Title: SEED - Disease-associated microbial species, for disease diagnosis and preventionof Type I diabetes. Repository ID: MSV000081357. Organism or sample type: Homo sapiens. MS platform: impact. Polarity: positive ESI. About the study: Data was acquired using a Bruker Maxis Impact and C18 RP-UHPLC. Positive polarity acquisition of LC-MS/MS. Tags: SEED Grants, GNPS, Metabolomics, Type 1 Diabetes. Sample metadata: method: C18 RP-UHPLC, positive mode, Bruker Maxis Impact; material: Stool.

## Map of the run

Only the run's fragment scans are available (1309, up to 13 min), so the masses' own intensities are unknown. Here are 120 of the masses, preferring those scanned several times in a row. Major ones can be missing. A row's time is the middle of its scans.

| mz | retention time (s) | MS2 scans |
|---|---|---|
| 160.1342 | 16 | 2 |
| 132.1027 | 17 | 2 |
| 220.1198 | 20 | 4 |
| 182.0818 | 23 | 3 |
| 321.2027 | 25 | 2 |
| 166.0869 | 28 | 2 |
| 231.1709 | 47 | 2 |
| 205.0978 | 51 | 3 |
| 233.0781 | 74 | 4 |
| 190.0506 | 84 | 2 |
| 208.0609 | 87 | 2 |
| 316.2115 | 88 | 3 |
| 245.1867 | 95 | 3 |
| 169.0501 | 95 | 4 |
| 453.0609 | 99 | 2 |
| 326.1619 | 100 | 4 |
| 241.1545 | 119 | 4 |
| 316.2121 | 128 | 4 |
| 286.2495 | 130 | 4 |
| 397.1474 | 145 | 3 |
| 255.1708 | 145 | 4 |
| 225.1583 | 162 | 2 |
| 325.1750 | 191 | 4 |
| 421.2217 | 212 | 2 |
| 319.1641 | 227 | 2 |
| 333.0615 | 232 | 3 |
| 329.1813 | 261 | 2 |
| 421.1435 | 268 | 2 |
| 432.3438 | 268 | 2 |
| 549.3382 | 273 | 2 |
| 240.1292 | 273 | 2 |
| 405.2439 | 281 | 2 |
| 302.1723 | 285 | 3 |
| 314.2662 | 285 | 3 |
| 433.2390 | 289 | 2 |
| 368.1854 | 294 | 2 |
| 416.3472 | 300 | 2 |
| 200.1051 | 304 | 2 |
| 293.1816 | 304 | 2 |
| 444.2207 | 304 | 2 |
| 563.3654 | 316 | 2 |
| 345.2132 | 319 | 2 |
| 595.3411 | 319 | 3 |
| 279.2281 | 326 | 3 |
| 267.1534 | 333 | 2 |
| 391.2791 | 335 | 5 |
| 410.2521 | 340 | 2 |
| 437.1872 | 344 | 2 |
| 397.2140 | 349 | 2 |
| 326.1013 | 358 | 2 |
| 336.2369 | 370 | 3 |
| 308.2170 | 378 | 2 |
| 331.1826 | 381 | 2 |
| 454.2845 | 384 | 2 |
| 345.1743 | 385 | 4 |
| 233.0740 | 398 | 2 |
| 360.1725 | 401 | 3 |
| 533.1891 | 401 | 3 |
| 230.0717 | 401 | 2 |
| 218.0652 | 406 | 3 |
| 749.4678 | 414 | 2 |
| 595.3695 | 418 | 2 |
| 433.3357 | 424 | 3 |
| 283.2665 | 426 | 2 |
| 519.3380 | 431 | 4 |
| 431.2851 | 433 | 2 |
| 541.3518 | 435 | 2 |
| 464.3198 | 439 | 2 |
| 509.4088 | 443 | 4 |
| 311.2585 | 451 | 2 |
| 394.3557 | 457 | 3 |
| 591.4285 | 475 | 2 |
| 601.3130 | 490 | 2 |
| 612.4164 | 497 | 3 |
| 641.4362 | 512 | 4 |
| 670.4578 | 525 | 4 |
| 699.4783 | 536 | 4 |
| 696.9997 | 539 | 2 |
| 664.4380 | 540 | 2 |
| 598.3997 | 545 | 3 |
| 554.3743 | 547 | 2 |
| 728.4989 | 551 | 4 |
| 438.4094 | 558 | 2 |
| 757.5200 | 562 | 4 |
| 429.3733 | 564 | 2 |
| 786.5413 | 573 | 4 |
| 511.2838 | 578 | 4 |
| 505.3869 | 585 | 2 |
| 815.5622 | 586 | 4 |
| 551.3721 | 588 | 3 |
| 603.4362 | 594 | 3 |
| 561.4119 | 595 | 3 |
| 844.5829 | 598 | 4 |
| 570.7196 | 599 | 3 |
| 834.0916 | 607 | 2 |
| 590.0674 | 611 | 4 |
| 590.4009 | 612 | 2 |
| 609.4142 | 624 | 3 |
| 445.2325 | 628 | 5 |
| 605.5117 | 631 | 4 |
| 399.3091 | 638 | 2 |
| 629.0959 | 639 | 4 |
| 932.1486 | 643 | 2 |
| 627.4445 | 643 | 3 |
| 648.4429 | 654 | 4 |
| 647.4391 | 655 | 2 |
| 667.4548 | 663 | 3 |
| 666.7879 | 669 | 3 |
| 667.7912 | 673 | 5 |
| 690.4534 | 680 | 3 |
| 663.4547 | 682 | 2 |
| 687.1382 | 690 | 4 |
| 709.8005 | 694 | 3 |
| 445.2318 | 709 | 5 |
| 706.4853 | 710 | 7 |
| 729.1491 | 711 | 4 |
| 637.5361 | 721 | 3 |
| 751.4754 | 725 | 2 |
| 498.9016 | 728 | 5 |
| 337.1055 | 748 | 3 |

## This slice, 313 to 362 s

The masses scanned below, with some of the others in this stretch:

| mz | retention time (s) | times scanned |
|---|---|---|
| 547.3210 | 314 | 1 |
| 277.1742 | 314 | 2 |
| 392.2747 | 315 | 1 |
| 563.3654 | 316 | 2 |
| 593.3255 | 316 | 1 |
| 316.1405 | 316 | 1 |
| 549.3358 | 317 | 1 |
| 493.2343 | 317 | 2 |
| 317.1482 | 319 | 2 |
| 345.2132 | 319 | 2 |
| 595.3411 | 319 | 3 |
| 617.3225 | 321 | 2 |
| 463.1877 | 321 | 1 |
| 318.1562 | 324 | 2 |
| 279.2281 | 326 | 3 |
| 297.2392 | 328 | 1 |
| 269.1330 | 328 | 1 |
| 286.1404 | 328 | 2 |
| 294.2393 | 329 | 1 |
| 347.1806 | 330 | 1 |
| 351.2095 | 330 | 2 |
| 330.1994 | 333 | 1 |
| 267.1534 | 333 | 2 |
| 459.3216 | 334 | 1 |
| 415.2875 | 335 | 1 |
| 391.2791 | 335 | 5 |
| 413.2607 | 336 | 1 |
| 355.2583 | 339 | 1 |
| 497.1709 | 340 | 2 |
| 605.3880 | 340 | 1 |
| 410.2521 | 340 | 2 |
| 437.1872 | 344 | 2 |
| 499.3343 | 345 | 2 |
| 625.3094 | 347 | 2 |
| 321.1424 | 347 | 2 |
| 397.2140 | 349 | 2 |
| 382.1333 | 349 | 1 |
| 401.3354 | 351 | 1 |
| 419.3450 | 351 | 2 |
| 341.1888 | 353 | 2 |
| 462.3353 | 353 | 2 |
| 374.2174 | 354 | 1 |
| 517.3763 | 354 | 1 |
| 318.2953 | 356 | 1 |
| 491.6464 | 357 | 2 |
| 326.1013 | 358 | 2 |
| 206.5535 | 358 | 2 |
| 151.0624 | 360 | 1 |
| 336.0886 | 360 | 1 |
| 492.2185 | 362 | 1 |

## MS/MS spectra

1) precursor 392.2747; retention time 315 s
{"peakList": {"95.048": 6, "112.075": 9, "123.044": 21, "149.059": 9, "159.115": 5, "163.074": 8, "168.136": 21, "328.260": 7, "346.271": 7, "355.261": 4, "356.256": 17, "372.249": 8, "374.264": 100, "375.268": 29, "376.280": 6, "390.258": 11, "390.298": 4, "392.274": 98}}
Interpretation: Neutral losses: H2O to 374.264, 2 H2O to 356.256. Candidate ion formulas, none certain: C18H38N3O6+, score 0.50.

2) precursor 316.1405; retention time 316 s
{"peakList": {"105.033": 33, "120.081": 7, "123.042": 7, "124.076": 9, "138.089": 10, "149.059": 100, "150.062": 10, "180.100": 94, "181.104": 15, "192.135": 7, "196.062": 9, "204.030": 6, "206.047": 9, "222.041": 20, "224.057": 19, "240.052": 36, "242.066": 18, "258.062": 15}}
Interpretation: Unknown.

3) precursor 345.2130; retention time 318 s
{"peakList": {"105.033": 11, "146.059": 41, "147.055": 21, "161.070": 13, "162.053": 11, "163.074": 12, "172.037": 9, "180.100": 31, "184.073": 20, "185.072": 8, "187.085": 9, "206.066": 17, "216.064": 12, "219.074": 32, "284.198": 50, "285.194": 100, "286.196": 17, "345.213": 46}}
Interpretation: Ion C20H29N2O3+, likely [M+H]+ of C20H28N2O3; structure open.
Peak formulas, by exact mass:
105.033 C7H5O+
146.059 C9H8NO+
147.055 C8H7N2O+
161.070 C9H9N2O+
162.053 C9H8NO2+
180.100 C10H14NO2+
185.072 C11H9N2O+
187.085 C11H11N2O+
216.064 C12H10NO3+
285.194 C18H25N2O+ (loss of C2H4O2)

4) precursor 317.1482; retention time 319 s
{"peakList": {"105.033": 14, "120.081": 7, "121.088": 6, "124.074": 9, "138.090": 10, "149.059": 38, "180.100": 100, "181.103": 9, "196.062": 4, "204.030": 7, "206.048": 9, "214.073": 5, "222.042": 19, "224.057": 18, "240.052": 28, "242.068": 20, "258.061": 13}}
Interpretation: Ion formula probably C17H21N2O4+. A better scan would help confirm this.
Peak formulas, by exact mass:
105.033 C7H5O+
120.081 C8H10N+
121.088 C5H13O3+
124.074 C7H10NO+
138.090 C8H12NO+
149.059 C9H9O2+
180.100 C10H14NO2+
196.062 C9H10NO4+
204.030 C10H6NO4+

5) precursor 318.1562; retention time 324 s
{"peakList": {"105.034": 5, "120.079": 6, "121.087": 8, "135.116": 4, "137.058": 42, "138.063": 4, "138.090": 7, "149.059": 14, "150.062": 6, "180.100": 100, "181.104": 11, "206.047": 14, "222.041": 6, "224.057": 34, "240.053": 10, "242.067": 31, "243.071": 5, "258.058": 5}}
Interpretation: No annotation.

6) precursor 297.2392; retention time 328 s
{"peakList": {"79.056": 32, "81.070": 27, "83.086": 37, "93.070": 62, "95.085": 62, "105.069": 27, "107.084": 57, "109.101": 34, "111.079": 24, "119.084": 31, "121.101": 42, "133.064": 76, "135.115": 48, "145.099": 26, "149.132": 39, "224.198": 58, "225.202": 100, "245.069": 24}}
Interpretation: Ion formula probably C18H33O3+. A better scan would help confirm this.
Peak formulas, by exact mass:
79.056 C6H7+
81.070 C6H9+
83.086 C6H11+
93.070 C7H9+
95.085 C7H11+
105.069 C8H9+
107.084 C8H11+
109.101 C8H13+
111.079 C7H11O+
119.084 C9H11+
121.101 C9H13+
133.064 C9H9O+
135.115 C10H15+
149.132 C11H17+

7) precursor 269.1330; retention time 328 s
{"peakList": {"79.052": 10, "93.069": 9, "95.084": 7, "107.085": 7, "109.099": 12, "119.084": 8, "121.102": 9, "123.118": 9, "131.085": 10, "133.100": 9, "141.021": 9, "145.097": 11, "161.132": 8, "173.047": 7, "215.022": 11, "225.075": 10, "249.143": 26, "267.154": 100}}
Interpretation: Small ions: 123.118 C9H15+, 121.102 C9H13+.

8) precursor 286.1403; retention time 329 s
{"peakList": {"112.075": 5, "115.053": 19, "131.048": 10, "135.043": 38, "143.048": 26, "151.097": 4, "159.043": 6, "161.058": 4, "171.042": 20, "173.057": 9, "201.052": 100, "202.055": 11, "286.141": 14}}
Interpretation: Candidate ion formulas, none certain: C12H20N3O5+, score 0.26.

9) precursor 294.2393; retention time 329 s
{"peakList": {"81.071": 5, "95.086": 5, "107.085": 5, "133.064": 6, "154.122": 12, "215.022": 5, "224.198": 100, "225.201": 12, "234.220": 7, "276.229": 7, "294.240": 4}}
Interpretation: Ion formula probably C18H32NO2+. A better scan would help confirm this. Much of the strong signal is not assigned to this ion.

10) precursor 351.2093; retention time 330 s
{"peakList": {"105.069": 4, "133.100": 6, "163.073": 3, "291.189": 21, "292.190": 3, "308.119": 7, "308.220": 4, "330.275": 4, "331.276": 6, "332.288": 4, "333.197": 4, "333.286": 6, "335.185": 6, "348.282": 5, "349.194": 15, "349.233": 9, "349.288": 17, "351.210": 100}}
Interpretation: Neutral losses: H2O to 333.197, C2H4O2 to 291.189.

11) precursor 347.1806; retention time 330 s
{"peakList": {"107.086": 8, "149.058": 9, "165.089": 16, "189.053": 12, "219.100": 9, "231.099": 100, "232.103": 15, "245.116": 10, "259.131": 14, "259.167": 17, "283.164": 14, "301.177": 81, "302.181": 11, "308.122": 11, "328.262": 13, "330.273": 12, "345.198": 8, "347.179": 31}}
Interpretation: Neutral losses: CH2O2 to 301.177, CH2O2 + H2O to 283.164. Candidate ion formulas, none certain: C15H27N2O7+, score 0.64. The first would be C15H26N2O7 as [M+H]+. If C15H27N2O7+: assigned ions: 301.177 C14H25N2O5+, 283.164 C14H23N2O4+, 259.167 C12H23N2O4+, 259.131 C11H19N2O5+, 245.116 C10H17N2O5+, 165.089 C10H13O2+, 149.058 C9H9O2+, 107.086 C8H11+.

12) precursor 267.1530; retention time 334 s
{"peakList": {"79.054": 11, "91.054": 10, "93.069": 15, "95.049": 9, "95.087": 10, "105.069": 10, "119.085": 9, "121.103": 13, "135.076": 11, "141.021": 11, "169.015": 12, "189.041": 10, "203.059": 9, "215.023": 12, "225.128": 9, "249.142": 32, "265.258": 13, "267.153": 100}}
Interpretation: Neutral losses: H2O to 249.142. Small ions: 121.103 C9H13+, 95.087 C7H11+. Candidate ion formulas, none certain: C14H23N2OS+, score 0.30.

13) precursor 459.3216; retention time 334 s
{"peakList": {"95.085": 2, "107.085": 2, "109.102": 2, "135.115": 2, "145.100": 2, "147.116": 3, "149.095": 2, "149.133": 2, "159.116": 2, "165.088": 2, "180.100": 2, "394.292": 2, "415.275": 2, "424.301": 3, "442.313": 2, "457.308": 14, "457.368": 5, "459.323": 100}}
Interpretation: Small ions: 149.133 C11H17+.

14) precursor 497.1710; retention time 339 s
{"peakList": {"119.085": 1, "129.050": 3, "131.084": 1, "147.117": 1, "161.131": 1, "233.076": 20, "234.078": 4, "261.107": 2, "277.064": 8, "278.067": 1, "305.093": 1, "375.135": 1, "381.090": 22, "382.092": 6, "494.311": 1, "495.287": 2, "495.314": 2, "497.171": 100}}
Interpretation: Ion formula probably C23H29O12+. This spectrum alone may not be enough to confirm it.

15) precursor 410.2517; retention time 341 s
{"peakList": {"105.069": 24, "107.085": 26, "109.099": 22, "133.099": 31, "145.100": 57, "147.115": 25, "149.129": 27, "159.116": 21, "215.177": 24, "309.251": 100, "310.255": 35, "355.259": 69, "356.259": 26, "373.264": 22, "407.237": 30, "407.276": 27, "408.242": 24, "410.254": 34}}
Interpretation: Ion formula probably C22H36NO6+. Much of the strong signal is not assigned to this ion.

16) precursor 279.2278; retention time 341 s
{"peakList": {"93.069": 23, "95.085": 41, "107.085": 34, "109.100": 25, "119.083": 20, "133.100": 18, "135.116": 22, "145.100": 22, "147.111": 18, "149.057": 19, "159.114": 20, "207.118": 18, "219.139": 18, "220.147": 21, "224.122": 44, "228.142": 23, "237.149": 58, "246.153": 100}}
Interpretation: Small ions: 147.111 C6H15N2O2+.

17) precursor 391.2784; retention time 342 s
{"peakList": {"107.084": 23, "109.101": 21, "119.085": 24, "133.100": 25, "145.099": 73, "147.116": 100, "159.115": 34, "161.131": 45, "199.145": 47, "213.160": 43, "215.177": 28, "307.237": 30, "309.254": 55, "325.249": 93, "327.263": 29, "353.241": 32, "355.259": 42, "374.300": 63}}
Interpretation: Ion formula probably C24H37O4+. The selected precursor is its M+2 isotope peak.

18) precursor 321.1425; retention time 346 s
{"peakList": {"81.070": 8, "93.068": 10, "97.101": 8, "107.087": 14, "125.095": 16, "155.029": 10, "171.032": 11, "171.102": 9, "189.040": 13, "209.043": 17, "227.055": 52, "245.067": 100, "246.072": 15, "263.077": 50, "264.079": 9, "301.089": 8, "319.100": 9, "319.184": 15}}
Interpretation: Ion formula probably C16H21N2O5+. This spectrum alone may not be enough to confirm it.
Peak formulas, by exact mass:
81.070 C6H9+
93.068 C7H9+
97.101 C7H13+
107.087 C8H11+
125.095 C8H13O+
171.102 C9H15O3+
209.043 C10H9O5+
Chance of each structure for C16H20N2O5 [M+H]+:
Cc1ncc(CO)c(Cc2nc(C)c(O)c(CO)c2CO)c1O 0.14
other 0.86

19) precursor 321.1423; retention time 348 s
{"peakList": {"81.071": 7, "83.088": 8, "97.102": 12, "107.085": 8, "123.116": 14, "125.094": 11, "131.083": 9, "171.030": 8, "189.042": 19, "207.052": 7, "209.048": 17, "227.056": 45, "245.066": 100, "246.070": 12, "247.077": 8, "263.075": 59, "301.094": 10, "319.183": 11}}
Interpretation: Small ions: 97.102 C7H13+, 81.071 C6H9+.

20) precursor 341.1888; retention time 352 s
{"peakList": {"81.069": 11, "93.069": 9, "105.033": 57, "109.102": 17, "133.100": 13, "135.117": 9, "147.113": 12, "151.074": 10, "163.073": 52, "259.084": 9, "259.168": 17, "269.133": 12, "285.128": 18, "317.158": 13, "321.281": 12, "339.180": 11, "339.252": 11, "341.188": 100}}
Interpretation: Neutral losses: C4H8 to 285.128. Small ions: 109.102 C8H13+.

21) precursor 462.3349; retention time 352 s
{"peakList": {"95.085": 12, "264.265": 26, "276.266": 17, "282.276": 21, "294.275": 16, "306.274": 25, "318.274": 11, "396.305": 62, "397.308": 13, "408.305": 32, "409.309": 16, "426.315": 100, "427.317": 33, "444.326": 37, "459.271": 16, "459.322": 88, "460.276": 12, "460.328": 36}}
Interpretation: Neutral losses: H2O to 444.326, 2 H2O to 426.315, 3 H2O to 408.305.

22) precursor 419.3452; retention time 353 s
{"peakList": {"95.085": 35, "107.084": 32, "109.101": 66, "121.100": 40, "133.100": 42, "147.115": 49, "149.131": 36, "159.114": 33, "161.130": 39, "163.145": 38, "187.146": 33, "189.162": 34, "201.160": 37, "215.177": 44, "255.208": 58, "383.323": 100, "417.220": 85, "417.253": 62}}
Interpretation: Neutral losses: 2 H2O to 383.323.

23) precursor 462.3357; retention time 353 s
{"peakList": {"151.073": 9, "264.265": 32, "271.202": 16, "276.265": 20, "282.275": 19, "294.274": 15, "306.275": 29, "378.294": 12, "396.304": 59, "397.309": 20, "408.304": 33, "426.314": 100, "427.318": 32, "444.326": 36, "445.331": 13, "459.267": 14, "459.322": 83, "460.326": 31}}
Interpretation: Neutral losses: H2O to 444.326, 2 H2O to 426.314, 3 H2O to 408.304, C6H12O6 to 282.275.

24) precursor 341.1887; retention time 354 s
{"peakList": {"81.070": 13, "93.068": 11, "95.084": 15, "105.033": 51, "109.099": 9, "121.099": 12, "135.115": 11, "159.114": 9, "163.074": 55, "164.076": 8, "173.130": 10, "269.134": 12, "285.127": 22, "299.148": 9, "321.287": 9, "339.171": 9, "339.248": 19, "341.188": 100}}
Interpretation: Neutral losses: C4H8 to 285.127. Candidate ion formulas, none certain: C17H29N2O3S+, score 0.08.

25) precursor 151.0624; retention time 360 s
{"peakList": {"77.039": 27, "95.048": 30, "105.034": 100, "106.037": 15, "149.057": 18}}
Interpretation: Ion C6H7N4O+, likely [M+H]+ of C6H6N4O; structure open. A better scan would help confirm this.

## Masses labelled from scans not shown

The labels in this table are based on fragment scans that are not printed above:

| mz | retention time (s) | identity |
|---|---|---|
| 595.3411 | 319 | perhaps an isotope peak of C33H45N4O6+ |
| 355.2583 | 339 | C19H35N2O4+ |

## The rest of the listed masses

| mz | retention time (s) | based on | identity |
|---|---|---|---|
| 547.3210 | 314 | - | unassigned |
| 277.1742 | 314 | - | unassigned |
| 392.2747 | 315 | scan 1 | unassigned |
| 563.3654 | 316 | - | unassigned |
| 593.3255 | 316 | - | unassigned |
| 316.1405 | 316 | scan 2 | unassigned |
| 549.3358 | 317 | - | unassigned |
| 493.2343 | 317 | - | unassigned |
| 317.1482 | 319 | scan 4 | tentatively C17H21N2O4+ |
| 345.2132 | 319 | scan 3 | probably C20H28N2O3 [M+H]+ |
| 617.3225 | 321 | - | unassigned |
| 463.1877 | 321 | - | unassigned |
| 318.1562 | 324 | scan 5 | unassigned |
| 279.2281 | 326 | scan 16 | unassigned |
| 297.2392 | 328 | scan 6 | tentatively C18H33O3+ |
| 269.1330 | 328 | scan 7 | unassigned |
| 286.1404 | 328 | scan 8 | unassigned |
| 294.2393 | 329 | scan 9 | tentatively C18H32NO2+ (the spectrum may be mixed) |
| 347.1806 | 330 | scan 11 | unassigned |
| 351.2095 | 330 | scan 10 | unassigned |
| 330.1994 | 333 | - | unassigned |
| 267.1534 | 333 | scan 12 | unassigned |
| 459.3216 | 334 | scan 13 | unassigned |
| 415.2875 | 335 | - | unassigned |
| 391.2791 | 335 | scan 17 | perhaps an isotope peak of C24H37O4+ |
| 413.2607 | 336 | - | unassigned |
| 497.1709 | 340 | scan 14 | tentatively C23H29O12+ |
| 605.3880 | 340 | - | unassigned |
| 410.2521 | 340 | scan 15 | tentatively C22H36NO6+ (the spectrum may be mixed) |
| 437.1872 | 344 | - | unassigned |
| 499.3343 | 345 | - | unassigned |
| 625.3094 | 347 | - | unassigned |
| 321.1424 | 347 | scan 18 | tentatively C16H21N2O5+ |
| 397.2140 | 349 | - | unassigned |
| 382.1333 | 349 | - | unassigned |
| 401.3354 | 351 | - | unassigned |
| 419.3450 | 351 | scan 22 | unassigned |
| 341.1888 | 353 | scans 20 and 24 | unassigned |
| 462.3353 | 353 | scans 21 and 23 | unassigned |
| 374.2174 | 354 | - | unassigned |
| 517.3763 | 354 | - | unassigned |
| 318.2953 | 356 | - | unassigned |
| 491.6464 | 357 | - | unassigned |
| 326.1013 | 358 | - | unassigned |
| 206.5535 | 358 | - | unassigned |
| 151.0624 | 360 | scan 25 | probably C6H6N4O [M+H]+ |
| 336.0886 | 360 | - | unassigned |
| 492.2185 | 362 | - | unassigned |